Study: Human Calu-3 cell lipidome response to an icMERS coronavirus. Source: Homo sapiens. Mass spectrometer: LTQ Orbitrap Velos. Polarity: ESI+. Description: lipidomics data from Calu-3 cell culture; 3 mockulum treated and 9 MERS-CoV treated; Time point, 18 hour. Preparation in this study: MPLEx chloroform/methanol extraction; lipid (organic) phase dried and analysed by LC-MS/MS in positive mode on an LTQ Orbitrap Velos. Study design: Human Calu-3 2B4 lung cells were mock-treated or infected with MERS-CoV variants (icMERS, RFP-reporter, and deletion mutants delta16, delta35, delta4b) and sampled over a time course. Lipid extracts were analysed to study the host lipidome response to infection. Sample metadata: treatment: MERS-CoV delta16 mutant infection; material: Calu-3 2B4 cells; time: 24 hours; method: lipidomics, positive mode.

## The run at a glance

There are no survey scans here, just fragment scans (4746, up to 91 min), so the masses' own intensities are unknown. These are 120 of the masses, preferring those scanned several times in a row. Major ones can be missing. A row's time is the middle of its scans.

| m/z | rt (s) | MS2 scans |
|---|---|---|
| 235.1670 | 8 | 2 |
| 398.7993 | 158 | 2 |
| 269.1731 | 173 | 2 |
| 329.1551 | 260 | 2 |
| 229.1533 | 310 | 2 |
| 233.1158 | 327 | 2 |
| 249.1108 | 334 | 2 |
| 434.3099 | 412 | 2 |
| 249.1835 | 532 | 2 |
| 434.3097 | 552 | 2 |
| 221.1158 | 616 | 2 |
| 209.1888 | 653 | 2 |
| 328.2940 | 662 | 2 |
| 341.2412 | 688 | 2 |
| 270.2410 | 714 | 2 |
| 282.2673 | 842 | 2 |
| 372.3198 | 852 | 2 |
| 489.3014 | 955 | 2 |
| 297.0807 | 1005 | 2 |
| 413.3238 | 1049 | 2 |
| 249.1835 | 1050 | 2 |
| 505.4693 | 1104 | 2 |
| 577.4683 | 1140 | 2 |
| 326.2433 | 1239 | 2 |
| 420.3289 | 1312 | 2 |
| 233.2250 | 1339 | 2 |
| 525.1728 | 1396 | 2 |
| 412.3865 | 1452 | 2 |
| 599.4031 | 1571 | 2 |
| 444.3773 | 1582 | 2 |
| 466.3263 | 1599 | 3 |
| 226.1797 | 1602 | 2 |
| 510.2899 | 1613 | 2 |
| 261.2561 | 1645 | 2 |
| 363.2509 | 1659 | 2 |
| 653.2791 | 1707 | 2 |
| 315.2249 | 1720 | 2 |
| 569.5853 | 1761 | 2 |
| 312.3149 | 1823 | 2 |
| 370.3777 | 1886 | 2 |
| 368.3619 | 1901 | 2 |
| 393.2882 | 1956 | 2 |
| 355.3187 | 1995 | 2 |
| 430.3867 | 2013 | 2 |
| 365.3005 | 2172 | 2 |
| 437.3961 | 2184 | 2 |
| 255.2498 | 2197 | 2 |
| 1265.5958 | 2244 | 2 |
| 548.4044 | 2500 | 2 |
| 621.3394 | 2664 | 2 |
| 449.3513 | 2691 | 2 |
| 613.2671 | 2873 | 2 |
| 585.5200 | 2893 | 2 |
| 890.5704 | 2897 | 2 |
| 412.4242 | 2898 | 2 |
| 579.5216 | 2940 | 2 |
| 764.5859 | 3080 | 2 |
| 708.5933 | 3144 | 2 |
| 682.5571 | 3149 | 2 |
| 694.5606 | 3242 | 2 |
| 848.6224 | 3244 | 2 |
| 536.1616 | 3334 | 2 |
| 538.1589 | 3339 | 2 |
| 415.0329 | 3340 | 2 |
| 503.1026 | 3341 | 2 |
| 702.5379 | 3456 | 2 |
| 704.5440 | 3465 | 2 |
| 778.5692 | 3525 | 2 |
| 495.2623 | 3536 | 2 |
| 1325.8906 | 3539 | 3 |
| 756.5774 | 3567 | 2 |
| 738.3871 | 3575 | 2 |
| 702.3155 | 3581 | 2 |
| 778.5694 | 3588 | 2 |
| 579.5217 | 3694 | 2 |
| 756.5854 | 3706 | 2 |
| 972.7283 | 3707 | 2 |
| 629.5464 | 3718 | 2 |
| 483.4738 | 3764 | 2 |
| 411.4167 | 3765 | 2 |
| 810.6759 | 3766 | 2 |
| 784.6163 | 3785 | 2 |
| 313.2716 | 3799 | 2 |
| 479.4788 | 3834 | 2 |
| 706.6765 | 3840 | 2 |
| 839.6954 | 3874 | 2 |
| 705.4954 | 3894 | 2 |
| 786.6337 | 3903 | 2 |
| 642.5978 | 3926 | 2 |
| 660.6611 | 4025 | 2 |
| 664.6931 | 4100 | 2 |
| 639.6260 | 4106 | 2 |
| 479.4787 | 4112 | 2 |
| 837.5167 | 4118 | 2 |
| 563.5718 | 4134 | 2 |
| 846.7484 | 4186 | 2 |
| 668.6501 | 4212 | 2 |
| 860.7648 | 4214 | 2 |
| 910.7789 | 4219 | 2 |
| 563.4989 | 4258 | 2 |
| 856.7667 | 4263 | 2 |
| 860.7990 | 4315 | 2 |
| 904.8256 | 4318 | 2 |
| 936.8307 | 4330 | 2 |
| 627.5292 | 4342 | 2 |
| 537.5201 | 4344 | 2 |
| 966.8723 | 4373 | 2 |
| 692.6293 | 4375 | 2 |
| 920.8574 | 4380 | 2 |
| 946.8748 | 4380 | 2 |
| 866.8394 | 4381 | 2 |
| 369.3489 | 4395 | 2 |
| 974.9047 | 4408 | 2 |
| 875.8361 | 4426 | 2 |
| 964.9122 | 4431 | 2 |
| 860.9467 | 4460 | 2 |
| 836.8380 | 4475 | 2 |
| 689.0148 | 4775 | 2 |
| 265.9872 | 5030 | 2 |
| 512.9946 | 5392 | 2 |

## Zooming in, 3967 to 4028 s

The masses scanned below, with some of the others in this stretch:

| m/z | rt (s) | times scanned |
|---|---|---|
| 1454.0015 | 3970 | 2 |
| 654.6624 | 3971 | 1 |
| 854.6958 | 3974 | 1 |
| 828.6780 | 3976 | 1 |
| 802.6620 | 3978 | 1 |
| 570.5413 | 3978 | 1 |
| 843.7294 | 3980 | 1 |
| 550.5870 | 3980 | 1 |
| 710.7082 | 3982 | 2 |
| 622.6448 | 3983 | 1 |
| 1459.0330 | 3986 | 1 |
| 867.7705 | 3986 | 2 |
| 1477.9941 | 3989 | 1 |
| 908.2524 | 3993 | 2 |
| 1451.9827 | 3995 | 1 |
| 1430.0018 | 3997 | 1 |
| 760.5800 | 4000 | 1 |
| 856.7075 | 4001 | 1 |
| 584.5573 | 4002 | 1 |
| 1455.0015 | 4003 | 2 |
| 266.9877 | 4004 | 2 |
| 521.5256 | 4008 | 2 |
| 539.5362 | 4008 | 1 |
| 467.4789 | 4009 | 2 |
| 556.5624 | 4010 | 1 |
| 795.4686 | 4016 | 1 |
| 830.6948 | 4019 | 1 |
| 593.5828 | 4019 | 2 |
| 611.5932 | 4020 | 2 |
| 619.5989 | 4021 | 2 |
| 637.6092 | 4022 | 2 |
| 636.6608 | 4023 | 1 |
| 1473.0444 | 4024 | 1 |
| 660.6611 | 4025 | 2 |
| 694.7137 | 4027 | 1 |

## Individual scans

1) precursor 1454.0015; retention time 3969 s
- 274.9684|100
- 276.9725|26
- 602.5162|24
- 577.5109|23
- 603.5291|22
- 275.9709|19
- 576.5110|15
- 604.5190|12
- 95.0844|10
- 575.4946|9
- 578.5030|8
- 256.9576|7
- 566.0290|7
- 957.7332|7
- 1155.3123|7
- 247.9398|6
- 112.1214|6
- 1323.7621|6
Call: Ion formula probably C81H147O17P2+. Another ion of the same compound would help confirm this.

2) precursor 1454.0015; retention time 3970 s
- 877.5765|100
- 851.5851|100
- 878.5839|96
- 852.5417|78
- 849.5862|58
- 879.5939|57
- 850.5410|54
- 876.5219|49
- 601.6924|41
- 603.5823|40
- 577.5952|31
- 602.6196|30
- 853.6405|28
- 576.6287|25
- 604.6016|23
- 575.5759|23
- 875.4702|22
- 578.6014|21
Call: Ion formula probably C81H147O17P2+. Another ion of the same compound would help confirm this. Some main peaks are unassigned, so the spectrum may be mixed.

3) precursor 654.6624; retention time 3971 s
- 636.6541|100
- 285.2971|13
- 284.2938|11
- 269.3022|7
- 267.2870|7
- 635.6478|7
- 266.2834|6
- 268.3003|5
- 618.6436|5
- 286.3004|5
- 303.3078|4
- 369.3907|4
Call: Ion formula probably C42H86NO3+. What was isolated is the M+2 isotope of that ion.

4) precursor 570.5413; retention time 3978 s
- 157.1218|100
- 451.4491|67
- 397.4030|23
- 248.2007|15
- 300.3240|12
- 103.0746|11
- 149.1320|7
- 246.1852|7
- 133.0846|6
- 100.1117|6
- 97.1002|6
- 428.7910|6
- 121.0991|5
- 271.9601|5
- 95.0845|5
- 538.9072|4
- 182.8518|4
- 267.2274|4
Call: C35H72NO4+; most likely C35H68O4 as [M+NH4]+. No structure assigned.
Peak formulas, by exact mass: 95.0845 = C7H11+; 97.1002 = C7H13+; 103.0746 = C5H11O2+; 149.1320 = C11H17+; 157.1218 = C9H17O2+; 248.2007 = C16H26NO+; 300.3240 = C19H42NO+; 397.4030 = C26H53O2+; 451.4491 = C30H59O2+

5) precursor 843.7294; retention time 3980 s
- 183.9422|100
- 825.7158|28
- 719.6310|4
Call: Ion formula probably C49H100N2O6P+. This scan alone may not settle the call. Some main peaks are unassigned, so the spectrum may be mixed.

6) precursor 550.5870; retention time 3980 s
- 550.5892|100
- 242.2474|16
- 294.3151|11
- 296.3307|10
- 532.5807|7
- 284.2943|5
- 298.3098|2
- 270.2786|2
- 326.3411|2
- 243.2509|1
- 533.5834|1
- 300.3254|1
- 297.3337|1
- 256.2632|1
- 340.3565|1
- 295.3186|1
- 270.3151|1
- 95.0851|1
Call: Ion formula probably C37H76NO+. This scan alone may not settle the call.
Peak formulas, by exact mass: 95.0851 = C7H11+; 242.2474 = C15H32NO+; 256.2632 = C16H34NO+; 270.2786 = C17H36NO+; 270.3151 = C18H40N+; 284.2943 = C18H38NO+; 294.3151 = C20H40N+; 296.3307 = C20H42N+; 298.3098 = C19H40NO+; 300.3254 = C19H42NO+; 326.3411 = C21H44NO+; 340.3565 = C22H46NO+; 532.5807 = C37H74N+ (loss of H2O); 550.5892 = C37H76NO+ precursor

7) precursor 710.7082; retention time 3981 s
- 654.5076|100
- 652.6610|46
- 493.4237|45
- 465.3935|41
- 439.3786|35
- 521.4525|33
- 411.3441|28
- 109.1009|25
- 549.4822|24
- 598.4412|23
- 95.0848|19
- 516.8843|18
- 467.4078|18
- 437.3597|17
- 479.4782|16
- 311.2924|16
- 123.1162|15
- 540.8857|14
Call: By mass alone: 123.1162 C9H15+, 109.1009 C8H13+, 95.0848 C7H11+.

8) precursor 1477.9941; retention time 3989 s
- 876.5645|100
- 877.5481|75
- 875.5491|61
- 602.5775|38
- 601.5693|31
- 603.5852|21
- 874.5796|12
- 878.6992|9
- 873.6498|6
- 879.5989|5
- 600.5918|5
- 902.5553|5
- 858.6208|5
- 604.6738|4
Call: Ion formula probably C81H148NaO17P2+. This scan alone may not settle the call. Some main peaks are unassigned, so the spectrum may be mixed.

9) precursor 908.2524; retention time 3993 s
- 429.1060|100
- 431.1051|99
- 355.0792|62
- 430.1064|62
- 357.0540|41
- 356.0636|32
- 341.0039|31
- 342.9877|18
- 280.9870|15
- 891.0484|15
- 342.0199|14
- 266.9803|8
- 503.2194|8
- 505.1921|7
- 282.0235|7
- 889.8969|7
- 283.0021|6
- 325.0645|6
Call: Reads as siloxane background ion. This scan alone may not settle the call.

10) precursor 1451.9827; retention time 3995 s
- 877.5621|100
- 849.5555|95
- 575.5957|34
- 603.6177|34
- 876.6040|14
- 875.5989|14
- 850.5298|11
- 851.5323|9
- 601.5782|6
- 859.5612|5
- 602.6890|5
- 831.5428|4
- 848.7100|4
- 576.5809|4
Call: Ion formula probably C79H146NaO17P2+. This scan alone may not settle the call. Some main peaks are unassigned, so the spectrum may be mixed.

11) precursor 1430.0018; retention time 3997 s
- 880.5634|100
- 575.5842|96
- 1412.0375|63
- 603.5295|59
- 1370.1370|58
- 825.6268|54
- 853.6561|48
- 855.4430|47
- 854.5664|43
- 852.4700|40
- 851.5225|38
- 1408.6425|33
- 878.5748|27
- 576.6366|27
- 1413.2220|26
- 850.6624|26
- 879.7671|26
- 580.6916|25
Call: Ion formula probably C79H147O17P2+. Another ion of the same compound would help confirm this. Some main peaks are unassigned, so the spectrum may be mixed.

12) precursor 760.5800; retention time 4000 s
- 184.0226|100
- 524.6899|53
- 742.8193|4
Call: A weak lead: PC 34:1, C42H82NO8P, [M+H]+. This scan alone may not settle the call.
Peak formulas, by exact mass: 184.0226 = C7H6NO5+

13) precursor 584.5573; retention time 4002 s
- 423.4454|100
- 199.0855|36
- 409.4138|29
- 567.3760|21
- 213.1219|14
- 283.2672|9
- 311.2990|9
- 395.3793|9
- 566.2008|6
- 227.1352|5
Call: Ion formula probably C36H74NO4+. This scan alone may not settle the call.

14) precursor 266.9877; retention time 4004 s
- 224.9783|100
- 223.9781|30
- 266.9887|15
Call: Reads as inorganic or metal-containing ion.

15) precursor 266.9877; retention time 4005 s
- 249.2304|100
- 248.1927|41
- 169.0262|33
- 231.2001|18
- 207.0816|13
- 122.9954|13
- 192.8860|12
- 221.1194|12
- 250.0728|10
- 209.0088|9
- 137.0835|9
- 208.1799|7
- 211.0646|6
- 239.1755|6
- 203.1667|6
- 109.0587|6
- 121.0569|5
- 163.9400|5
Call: Reads as inorganic or metal-containing ion. This scan alone may not settle the call.

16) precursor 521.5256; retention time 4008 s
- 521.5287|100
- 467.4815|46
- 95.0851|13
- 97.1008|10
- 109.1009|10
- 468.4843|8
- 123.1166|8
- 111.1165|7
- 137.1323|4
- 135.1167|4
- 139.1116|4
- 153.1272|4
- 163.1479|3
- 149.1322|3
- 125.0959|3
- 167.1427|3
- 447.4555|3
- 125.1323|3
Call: Reads as inorganic or metal-containing ion. This scan alone may not settle the call.

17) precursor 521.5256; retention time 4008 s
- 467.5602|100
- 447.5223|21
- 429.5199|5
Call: Reads as inorganic or metal-containing ion. This scan alone may not settle the call.

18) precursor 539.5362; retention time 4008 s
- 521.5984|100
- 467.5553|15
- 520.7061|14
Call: Reads as inorganic or metal-containing ion.

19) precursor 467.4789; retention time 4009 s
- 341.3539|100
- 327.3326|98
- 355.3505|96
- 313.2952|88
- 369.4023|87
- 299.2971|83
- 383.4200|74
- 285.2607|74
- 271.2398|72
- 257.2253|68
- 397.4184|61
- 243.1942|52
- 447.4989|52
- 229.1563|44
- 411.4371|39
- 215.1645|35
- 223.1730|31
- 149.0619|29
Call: Ion formula probably C31H63O2+. This scan alone may not settle the call. Some main peaks are unassigned, so the spectrum may be mixed.

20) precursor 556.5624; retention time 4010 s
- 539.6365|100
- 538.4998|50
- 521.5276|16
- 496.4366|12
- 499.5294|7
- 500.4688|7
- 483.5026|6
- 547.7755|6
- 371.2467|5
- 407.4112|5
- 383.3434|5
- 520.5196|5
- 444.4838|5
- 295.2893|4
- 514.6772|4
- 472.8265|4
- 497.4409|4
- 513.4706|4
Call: Ion formula probably C35H74NO3+.

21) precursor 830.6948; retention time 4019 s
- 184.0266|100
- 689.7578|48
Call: Ion formula probably C48H97NO7P+. This scan alone may not settle the call.

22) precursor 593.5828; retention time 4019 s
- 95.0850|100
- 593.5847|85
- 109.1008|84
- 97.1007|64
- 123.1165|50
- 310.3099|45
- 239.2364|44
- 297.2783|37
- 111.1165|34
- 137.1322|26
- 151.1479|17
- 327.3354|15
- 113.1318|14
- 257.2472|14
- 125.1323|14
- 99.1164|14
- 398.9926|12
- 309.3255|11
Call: Ion formula probably C39H77O3+. This scan alone may not settle the call.
Peak formulas, by exact mass: 95.0850 = C7H11+; 97.1007 = C7H13+; 99.1164 = C7H15+; 109.1008 = C8H13+; 111.1165 = C8H15+; 113.1318 = C8H17+; 123.1165 = C9H15+; 125.1323 = C9H17+; 137.1322 = C10H17+; 151.1479 = C11H19+; 239.2364 = C16H31O+; 257.2472 = C16H33O2+; 297.2783 = C19H37O2+; 593.5847 = C39H77O3+ precursor

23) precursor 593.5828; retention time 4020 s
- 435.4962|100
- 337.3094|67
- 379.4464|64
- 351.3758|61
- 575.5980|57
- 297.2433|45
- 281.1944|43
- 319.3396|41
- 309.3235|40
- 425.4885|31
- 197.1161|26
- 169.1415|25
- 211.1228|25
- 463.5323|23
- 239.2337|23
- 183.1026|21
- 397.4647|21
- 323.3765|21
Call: Ion formula probably C39H77O3+. This scan alone may not settle the call.

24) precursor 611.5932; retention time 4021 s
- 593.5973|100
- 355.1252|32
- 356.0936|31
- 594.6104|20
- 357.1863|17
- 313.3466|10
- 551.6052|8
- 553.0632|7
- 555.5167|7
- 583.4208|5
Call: Ion formula probably C39H79O4+. This scan alone may not settle the call.

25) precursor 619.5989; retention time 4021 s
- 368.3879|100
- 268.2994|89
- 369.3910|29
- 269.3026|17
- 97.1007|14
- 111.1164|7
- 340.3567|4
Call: By mass alone: 111.1164 C8H15+, 97.1007 C7H13+.

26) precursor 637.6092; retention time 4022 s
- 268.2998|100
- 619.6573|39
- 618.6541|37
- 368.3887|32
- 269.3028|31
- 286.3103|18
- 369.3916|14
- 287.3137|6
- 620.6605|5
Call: Reads as inorganic or metal-containing ion. This scan alone may not settle the call.

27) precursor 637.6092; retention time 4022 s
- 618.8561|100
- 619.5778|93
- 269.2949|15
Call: Reads as inorganic or metal-containing ion.

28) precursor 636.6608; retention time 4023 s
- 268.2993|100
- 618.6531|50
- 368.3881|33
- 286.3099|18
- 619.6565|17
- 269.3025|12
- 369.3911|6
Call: Tentatively N-[(2S,3R)-3-hydroxyoctadecan-2-yl]tetracosanamide, CCCCCCCCCCCCCCCCCCCCCCCC(=O)NC(C)C(O)CCCCCCCCCCCCCCC or a related isomer (C42H85NO2, [M+H]+).
Peak formulas, by exact mass: 268.2993 = C18H38N+; 286.3099 = C18H40NO+; 368.3881 = C24H50NO+; 618.6531 = C42H84NO+ (loss of H2O)

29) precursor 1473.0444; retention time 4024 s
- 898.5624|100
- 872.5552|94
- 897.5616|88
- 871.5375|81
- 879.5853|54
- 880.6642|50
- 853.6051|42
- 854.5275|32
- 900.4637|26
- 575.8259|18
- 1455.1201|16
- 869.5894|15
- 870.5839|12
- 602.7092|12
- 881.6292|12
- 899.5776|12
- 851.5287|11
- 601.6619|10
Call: Ion formula probably C81H152NO17P2+. Some main peaks are unassigned, so the spectrum may be mixed.

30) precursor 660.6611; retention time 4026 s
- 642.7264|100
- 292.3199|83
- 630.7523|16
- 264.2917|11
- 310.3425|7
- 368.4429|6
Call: The ion is C44H86NO2+. This scan alone may not settle the call. Some main peaks are unassigned, so the spectrum may be mixed.

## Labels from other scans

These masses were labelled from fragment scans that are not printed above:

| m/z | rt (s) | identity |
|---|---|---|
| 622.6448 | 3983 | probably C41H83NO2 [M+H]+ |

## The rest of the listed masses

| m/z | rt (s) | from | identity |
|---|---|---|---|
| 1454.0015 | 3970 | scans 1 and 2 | tentatively C81H147O17P2+ |
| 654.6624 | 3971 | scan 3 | perhaps an isotope peak of C42H86NO3+ |
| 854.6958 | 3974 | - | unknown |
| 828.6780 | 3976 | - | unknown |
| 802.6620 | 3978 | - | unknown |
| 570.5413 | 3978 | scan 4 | probably C35H68O4 [M+NH4]+ |
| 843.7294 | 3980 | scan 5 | tentatively C49H100N2O6P+ (the spectrum may be mixed) |
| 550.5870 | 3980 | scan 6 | tentatively C37H76NO+ |
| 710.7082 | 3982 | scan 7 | unknown |
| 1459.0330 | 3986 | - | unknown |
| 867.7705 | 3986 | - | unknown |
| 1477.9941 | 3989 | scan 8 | tentatively C81H148NaO17P2+ (the spectrum may be mixed) |
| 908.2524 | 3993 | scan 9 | probably a siloxane background ion |
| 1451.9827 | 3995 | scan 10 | tentatively C79H146NaO17P2+ (the spectrum may be mixed) |
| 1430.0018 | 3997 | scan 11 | tentatively C79H147O17P2+ (the spectrum may be mixed) |
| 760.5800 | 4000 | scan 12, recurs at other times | tentatively PC 34:1, C42H82NO8P [M+H]+ (perhaps background, or a peak's tail) |
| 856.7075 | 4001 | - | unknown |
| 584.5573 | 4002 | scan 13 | tentatively C36H74NO4+ |
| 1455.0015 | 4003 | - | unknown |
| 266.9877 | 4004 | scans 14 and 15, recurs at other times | probably an inorganic or metal-containing ion (perhaps background, or a peak's tail) |
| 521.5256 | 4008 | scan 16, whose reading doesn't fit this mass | unknown |
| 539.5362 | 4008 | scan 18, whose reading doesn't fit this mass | unknown |
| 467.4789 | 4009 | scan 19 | tentatively C31H63O2+ (the spectrum may be mixed) |
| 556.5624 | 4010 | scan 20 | tentatively C35H74NO3+ |
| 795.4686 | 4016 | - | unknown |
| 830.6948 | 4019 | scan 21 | tentatively C48H97NO7P+ |
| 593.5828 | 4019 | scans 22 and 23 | tentatively C39H77O3+ |
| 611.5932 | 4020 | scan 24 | tentatively C39H79O4+ |
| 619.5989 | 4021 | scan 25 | unknown |
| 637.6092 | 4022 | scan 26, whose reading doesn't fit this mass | unknown |
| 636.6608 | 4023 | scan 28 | tentatively N-[(2S,3R)-3-hydroxyoctadecan-2-yl]tetracosanamide or an isomer, C42H85NO2 [M+H]+ |
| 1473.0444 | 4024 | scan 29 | tentatively C81H152NO17P2+ (the spectrum may be mixed) |
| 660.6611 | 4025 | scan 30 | probably C44H86NO2+ (the spectrum may be mixed) |
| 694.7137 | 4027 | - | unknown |